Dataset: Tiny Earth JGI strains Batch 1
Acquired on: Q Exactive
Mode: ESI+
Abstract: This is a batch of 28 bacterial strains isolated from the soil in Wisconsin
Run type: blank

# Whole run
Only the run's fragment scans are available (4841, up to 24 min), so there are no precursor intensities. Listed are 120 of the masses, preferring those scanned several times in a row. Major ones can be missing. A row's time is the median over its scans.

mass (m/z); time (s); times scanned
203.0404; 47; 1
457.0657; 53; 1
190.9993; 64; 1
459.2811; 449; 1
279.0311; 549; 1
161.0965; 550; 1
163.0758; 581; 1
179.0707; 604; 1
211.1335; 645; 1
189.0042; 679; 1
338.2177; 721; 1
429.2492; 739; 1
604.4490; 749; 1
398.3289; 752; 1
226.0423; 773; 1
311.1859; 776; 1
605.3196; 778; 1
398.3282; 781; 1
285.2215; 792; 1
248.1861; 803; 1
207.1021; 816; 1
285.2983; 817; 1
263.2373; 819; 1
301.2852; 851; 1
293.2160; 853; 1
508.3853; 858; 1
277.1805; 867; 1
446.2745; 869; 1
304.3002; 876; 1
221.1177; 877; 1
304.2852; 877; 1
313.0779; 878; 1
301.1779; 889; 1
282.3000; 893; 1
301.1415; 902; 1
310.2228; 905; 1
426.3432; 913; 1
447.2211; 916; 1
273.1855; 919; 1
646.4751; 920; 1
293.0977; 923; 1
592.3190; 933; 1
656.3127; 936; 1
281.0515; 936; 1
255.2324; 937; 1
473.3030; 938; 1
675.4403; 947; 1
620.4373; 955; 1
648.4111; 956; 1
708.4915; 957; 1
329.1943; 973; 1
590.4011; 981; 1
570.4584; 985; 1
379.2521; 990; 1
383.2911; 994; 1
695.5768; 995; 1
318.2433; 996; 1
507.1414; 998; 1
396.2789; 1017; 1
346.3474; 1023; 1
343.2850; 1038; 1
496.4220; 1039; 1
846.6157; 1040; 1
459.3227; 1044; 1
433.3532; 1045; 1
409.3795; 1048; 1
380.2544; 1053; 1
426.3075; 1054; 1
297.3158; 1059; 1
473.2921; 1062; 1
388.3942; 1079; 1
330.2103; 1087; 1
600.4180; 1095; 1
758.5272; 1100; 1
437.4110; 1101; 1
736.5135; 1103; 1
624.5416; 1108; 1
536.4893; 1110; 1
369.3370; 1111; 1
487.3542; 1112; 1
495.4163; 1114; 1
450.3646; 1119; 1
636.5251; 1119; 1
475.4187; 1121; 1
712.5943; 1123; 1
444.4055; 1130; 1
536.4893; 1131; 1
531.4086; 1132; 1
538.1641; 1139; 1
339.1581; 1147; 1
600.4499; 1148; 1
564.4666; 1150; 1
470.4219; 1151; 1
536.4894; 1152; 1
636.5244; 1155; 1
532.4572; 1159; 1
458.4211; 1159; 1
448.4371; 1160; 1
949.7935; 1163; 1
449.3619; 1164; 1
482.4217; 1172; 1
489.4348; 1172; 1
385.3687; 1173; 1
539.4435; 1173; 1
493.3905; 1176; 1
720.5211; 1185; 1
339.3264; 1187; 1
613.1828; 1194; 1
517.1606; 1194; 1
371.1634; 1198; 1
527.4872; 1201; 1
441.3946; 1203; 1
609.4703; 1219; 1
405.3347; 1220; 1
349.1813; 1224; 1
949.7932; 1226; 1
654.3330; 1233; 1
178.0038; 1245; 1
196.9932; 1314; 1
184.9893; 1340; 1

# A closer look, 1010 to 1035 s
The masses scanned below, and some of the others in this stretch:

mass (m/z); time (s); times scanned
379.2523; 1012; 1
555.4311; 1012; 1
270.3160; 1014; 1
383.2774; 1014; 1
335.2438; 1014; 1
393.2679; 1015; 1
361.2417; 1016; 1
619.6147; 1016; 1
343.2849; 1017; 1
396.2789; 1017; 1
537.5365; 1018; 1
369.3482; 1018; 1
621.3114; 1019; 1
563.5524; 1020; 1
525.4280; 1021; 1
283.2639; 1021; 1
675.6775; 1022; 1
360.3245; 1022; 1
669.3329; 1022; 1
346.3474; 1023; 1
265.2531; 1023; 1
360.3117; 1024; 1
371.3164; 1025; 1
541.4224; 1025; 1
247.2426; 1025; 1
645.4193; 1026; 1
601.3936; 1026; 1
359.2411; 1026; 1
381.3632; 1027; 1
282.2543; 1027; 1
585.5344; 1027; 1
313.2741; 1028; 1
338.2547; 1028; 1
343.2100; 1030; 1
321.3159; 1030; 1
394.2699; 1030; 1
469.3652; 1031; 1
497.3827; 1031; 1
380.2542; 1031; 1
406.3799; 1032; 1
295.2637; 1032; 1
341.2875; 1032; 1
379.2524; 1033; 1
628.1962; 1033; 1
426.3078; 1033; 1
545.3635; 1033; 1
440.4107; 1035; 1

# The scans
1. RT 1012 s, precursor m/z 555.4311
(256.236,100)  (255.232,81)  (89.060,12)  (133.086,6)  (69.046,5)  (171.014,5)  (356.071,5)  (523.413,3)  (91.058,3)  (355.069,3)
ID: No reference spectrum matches. No confident formula. Small ions: 133.086 C6H13O3+, 89.060 C4H9O2+, 69.046 C3H5N2+.

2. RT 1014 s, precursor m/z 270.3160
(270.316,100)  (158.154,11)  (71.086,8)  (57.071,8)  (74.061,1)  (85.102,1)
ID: Ion formula C18H40N+; adduct and structure open. Class: Organonitrogen compounds.
Assigned peaks:
  57.071 C4H9+
  71.086 C5H11+
  85.102 C6H13+
  270.316 C18H40N+ (precursor)

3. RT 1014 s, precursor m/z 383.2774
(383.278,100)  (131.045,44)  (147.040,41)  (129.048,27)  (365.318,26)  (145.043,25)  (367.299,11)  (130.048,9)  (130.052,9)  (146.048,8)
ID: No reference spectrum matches. No confident formula.

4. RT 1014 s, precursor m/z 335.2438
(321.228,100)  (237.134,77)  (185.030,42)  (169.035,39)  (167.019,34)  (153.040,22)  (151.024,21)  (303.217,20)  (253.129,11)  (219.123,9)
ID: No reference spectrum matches. No confident formula. Precursor loses CH4O to 303.217.

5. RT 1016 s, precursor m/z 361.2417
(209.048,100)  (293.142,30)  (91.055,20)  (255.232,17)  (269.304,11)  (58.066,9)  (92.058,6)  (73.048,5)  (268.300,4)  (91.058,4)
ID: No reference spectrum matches. No confident formula. Small ions: 91.055 C7H7+, 58.066 C3H8N+. Commonly read as 91.055 (benzyl or tropylium), though other structures fit.

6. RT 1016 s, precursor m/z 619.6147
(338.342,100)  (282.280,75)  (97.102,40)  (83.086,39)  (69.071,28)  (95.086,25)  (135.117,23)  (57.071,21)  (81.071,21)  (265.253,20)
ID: Best ion formula, uncertain: C40H79N2O2+.
Assigned peaks:
  57.071 C4H9+
  69.071 C5H9+
  81.071 C6H9+
  83.086 C6H11+
  95.086 C7H11+
  97.102 C7H13+
  135.117 C10H15+
  265.253 C18H33O+
  282.280 C18H36NO+
  338.342 C22H44NO+

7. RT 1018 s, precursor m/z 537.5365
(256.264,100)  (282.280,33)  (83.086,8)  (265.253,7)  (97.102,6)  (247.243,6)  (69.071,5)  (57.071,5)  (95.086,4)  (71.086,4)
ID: Ion formula C34H69N2O2+; adduct and structure open. Class: Fatty Acyls.
Assigned peaks:
  57.071 C4H9+
  69.071 C5H9+
  83.086 C6H11+
  95.086 C7H11+
  97.102 C7H13+
  247.243 C18H31+
  256.264 C16H34NO+
  265.253 C18H33O+
  282.280 C18H36NO+

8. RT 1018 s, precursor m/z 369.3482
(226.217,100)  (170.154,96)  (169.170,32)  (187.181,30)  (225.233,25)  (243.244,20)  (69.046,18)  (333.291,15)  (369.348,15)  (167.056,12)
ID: Ion C22H45N2O2+, likely [M+H]+ of C22H44N2O2; structure open.
Ranked candidates for C22H44N2O2 [M+H]+:
  CCCCCCCCCCCC(=O)NCCNC(=O)CCCCCCC (in silico), p=0.20
  other, p=0.80
Assigned peaks:
  69.046 C3H5N2+
  169.170 C10H21N2+
  170.154 C10H20NO+
  187.181 C10H23N2O+
  225.233 C14H29N2+
  226.217 C14H28NO+
  243.244 C14H31N2O+
  369.348 C22H45N2O2+ (precursor)

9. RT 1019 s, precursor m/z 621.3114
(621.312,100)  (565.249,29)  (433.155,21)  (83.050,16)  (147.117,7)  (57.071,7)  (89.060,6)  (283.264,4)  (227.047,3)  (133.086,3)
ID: Best ion formula, uncertain: C33H51O7P2+. This spectrum alone may not be enough to confirm it.
Assigned peaks:
  57.071 C4H9+
  83.050 C5H7O+
  147.117 C11H15+
  227.047 C10H12O4P+
  283.264 C18H35O2+
  433.155 C19H31O7P2+
  565.249 C29H43O7P2+ (C4H8 lost)
  621.312 C33H51O7P2+ (precursor)

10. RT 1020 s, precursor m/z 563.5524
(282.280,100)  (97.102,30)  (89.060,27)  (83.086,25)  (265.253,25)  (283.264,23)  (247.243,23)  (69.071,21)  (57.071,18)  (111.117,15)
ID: Ion formula C36H71N2O2+; adduct and structure open. Class: Fatty Acyls.
Assigned peaks:
  57.071 C4H9+
  69.071 C5H9+
  83.086 C6H11+
  97.102 C7H13+
  111.117 C8H15+
  247.243 C18H31+
  265.253 C18H33O+
  282.280 C18H36NO+
  283.264 C18H35O2+

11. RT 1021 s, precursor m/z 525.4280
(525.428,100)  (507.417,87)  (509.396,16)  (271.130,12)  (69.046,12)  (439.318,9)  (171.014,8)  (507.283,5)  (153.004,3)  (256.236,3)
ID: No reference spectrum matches. Formula candidates: C30H57N2O5+ 0.82. If right, neutral C30H56N2O5, [M+H]+. Assuming C30H57N2O5+: assigned product ions: 509.396 C29H53N2O5+, 507.417 C30H55N2O4+, 439.318 C24H43N2O5+, 271.130 C12H19N2O5+, 69.046 C3H5N2+.

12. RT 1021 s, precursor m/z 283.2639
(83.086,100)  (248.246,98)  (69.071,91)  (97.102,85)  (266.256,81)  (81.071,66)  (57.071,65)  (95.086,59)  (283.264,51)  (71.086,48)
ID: Ion formula C18H35O2+; adduct and structure open.
Assigned peaks:
  57.071 C4H9+
  69.071 C5H9+
  71.086 C5H11+
  81.071 C6H9+
  83.086 C6H11+
  95.086 C7H11+
  97.102 C7H13+
  283.264 C18H35O2+ (precursor)

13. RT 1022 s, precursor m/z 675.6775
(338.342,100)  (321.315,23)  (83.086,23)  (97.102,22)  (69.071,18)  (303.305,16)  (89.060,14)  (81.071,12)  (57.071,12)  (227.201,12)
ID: Ion formula C44H87N2O2+; adduct and structure open. Class: Fatty Acyls.
Assigned peaks:
  57.071 C4H9+
  69.071 C5H9+
  81.071 C6H9+
  83.086 C6H11+
  97.102 C7H13+
  227.201 C14H27O2+
  303.305 C22H39+
  321.315 C22H41O+
  338.342 C22H44NO+

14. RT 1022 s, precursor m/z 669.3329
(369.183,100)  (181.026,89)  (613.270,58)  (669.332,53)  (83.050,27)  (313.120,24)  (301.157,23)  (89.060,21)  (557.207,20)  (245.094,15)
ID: Best ion formula, uncertain: C34H55O9P2+.
Assigned peaks:
  83.050 C5H7O+
  181.026 C5H10O5P+
  245.094 C11H18O4P+
  301.157 C15H26O4P+
  313.120 C15H22O5P+
  369.183 C19H30O5P+
  557.207 C26H39O9P2+
  613.270 C30H47O9P2+ (C4H8 lost)
  669.332 C34H55O9P2+ (precursor)

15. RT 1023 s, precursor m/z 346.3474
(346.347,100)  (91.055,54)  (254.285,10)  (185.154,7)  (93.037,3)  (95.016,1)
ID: Ion formula C24H44N+; adduct and structure open. Class: Benzene and substituted derivatives.
Ranked candidates:
  benzyl-dimethyl-pentadecylazanium, CCCCCCCCCCCCCCC[N+](C)(C)Cc1ccccc1 as [M]+, p=0.39
  N-benzylheptadecan-1-amine, CCCCCCCCCCCCCCCCCNCc1ccccc1 as [M+H]+, p=0.10
  N-benzyl-N-methylhexadecan-1-amine, CCCCCCCCCCCCCCCCN(C)Cc1ccccc1 as [M+H]+, p=0.03
  other, p=0.48
Assigned peaks:
  91.055 C7H7+
  254.285 C17H36N+ (C7H8 lost)
  346.347 C24H44N+ (precursor)

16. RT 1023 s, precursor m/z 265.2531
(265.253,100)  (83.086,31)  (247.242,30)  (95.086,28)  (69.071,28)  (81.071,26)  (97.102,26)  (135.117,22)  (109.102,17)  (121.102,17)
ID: Ion formula C18H33O+; adduct and structure open. Class: Fatty Acyls.
Assigned peaks:
  69.071 C5H9+
  81.071 C6H9+
  83.086 C6H11+
  95.086 C7H11+
  97.102 C7H13+
  109.102 C8H13+
  121.102 C9H13+
  135.117 C10H15+
  247.242 C18H31+ (H2O lost)
  265.253 C18H33O+ (precursor)

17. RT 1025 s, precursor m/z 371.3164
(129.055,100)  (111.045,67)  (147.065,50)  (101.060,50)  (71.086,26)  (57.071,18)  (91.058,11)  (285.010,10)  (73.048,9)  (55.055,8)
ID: Neutral formula C22H42O4 ([M+H]+); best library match Di(2-ethylhexyl) adipate, SMILES CCCCC(CC)COC(=O)CCCCC(=O)OCC(CC)CCCC. (Fatty Acyls).
Assigned peaks:
  55.055 C4H7+
  57.071 C4H9+ (piece *CCCC)
  71.086 C5H11+
  101.060 C5H9O2+
  111.045 C6H7O2+
  129.055 C6H9O3+
  147.065 C6H11O4+

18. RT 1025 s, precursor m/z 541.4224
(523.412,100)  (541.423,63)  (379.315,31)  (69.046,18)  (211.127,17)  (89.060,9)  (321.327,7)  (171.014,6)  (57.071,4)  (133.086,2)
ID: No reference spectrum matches. No confident formula. Precursor loses H2O to 523.412. Small ions: 89.060 C4H9O2+, 69.046 C3H5N2+.

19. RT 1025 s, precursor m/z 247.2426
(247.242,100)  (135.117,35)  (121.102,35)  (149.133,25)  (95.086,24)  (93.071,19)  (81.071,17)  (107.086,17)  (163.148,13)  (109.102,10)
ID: Ion formula C18H31+; adduct and structure open.
Assigned peaks:
  81.071 C6H9+
  93.071 C7H9+
  95.086 C7H11+
  107.086 C8H11+
  109.102 C8H13+
  121.102 C9H13+
  135.117 C10H15+
  149.133 C11H17+ (C7H14 lost)
  163.148 C12H19+ (C6H12 lost)
  247.242 C18H31+ (precursor)

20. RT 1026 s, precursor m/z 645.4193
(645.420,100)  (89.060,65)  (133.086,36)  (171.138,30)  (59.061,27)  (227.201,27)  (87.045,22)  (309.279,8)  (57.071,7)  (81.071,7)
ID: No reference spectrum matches. Formula candidates: C30H57N6O9+ 0.18. Small ions: 133.086 C6H13O3+, 89.060 C4H9O2+, 87.045 C4H7O2+, 81.071 C6H9+, 59.061 C2H7N2+, 57.071 C4H9+. Commonly read as 133.086 (polyethylene glycol unit), 89.060 (polyethylene glycol unit), though other structures fit.

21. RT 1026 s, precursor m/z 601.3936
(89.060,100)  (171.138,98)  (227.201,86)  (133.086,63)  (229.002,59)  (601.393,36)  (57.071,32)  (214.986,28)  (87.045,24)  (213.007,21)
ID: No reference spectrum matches. No confident formula. Small ions: 133.086 C6H13O3+, 89.060 C4H9O2+, 87.045 C4H7O2+. Commonly read as 133.086 (polyethylene glycol unit), 89.060 (polyethylene glycol unit), though other structures fit.

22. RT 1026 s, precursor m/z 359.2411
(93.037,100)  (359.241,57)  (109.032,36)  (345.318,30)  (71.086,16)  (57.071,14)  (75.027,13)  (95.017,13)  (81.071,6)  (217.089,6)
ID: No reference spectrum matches. No confident formula. Small ions: 81.071 C6H9+, 71.086 C5H11+.

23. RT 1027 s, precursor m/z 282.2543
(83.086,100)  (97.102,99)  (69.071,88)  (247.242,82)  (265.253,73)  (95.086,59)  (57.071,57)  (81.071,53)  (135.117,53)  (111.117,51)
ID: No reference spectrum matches. Formula candidates: C16H32N3O+ 0.38. Small ions: 135.117 C10H15+, 111.117 C8H15+, 97.102 C7H13+, 95.086 C7H11+, 83.086 C6H11+, 81.071 C6H9+, 69.071 C5H9+, 57.071 C4H9+.

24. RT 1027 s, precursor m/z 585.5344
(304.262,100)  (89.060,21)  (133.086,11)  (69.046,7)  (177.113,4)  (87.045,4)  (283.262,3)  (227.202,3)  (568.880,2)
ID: Best ion formula, uncertain: C36H70N2NaO2+.
Assigned peaks:
  69.046 C3H5N2+
  304.262 C18H35NNaO+

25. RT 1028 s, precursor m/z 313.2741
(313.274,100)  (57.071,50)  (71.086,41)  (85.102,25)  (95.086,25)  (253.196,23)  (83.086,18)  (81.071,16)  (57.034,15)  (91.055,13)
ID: Ion formula C19H37O3+; adduct and structure open. Class: Glycerolipids.
Assigned peaks:
  57.034 C3H5O+
  57.071 C4H9+
  71.086 C5H11+
  81.071 C6H9+
  83.086 C6H11+
  85.102 C6H13+
  91.055 C7H7+
  95.086 C7H11+
  313.274 C19H37O3+ (precursor)

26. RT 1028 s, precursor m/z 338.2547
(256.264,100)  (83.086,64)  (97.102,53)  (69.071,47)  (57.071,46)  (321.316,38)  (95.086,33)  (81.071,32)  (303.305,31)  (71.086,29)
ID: Best ion formula, uncertain: C16H36NO6+.
Assigned peaks:
  57.071 C4H9+
  69.071 C5H9+
  71.086 C5H11+
  81.071 C6H9+
  83.086 C6H11+
  95.086 C7H11+
  97.102 C7H13+

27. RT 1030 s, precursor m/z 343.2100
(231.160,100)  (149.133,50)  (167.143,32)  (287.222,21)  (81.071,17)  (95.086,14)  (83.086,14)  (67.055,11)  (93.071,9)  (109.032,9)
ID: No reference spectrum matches. Formula candidates: C16H32NaO6+ 0.14. Small ions: 149.133 C11H17+, 95.086 C7H11+, 93.071 C7H9+, 83.086 C6H11+, 81.071 C6H9+, 67.055 C5H7+.

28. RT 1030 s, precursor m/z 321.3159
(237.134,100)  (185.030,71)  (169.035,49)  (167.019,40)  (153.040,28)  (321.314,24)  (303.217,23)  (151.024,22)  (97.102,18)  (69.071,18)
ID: Ion formula C22H41O+; adduct and structure open. Some main peaks are unassigned, so the spectrum may be mixed.

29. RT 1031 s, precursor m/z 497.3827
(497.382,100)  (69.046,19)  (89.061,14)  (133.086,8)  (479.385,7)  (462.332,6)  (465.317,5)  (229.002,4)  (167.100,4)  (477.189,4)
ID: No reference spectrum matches. No confident formula. Small ions: 89.061 C4H9O2+, 69.046 C3H5N2+. Commonly read as 89.061 (polyethylene glycol unit), though other structures fit.

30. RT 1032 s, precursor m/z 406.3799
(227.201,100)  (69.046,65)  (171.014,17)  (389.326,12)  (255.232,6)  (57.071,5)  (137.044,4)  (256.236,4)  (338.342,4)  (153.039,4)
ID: Best ion formula, uncertain: C25H48N3O+.
Assigned peaks:
  57.071 C4H9+
  69.046 C3H5N2+

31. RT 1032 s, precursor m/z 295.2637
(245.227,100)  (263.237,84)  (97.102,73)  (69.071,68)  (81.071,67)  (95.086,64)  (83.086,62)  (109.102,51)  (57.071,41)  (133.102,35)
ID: Ion C19H35O2+, likely [M+H]+ of C19H34O2; structure open. Class: Fatty Acyls.
Assigned peaks:
  57.071 C4H9+
  69.071 C5H9+
  81.071 C6H9+
  83.086 C6H11+
  95.086 C7H11+
  97.102 C7H13+
  109.102 C8H13+
  133.102 C10H13+
  245.227 C18H29+
  263.237 C18H31O+ (CH4O lost)

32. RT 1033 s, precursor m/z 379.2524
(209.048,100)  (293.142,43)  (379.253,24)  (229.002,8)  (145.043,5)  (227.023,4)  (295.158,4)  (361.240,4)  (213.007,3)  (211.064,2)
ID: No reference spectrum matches. Formula candidates: C19H39O5S+ 0.87. If right, neutral C19H38O5S, [M+H]+. Assuming C19H39O5S+: assigned ions: 293.142 C13H25O5S+, 209.048 C7H13O5S+.

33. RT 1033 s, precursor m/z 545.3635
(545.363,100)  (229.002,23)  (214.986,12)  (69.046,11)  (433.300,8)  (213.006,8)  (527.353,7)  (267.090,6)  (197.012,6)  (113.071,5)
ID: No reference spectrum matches. No confident formula. Precursor loses H2O to 527.353. Small ions: 113.071 C5H9N2O+, 69.046 C3H5N2+.

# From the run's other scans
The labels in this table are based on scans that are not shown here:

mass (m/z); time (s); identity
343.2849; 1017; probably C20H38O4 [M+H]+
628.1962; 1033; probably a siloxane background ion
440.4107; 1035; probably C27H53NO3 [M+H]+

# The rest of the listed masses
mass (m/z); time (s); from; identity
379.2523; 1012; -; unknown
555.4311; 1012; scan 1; unknown
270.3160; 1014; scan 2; C18H40N+
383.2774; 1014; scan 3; unknown
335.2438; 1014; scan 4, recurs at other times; unknown (perhaps background, or a peak's tail)
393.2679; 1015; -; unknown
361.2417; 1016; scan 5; unknown
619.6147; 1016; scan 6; tentatively C40H79N2O2+
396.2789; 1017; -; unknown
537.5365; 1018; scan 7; C34H69N2O2+
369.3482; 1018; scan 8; probably C22H44N2O2 [M+H]+
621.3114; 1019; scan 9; tentatively C33H51O7P2+
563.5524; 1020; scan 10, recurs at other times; C36H71N2O2+ (perhaps background, or a peak's tail)
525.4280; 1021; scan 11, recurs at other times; unknown (perhaps background, or a peak's tail)
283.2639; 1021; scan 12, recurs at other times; C18H35O2+ (perhaps background, or a peak's tail)
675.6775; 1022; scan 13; C44H87N2O2+
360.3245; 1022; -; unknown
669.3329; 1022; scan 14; tentatively C34H55O9P2+
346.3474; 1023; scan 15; C24H44N+
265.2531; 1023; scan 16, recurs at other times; C18H33O+ (perhaps background, or a peak's tail)
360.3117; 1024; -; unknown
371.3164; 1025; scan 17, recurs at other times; putatively Di(2-ethylhexyl) adipate, C22H42O4 [M+H]+, usually a lab contaminant (perhaps background, or a peak's tail)
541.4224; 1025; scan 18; unknown
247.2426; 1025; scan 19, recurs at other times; C18H31+ (perhaps background, or a peak's tail)
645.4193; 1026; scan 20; unknown
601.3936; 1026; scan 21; unknown
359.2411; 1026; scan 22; unknown
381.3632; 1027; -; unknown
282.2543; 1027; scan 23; unknown
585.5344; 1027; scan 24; tentatively C36H70N2NaO2+
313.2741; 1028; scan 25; C19H37O3+
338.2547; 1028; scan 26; tentatively C16H36NO6+
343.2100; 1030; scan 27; unknown
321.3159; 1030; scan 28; probably C22H41O+ (the spectrum may be mixed)
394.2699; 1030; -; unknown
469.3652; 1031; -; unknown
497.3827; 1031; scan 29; unknown
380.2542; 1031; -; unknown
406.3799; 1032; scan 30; tentatively C25H48N3O+
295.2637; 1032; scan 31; probably C19H34O2 [M+H]+
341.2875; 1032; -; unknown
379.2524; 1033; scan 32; unknown
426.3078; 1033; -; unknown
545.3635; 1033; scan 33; unknown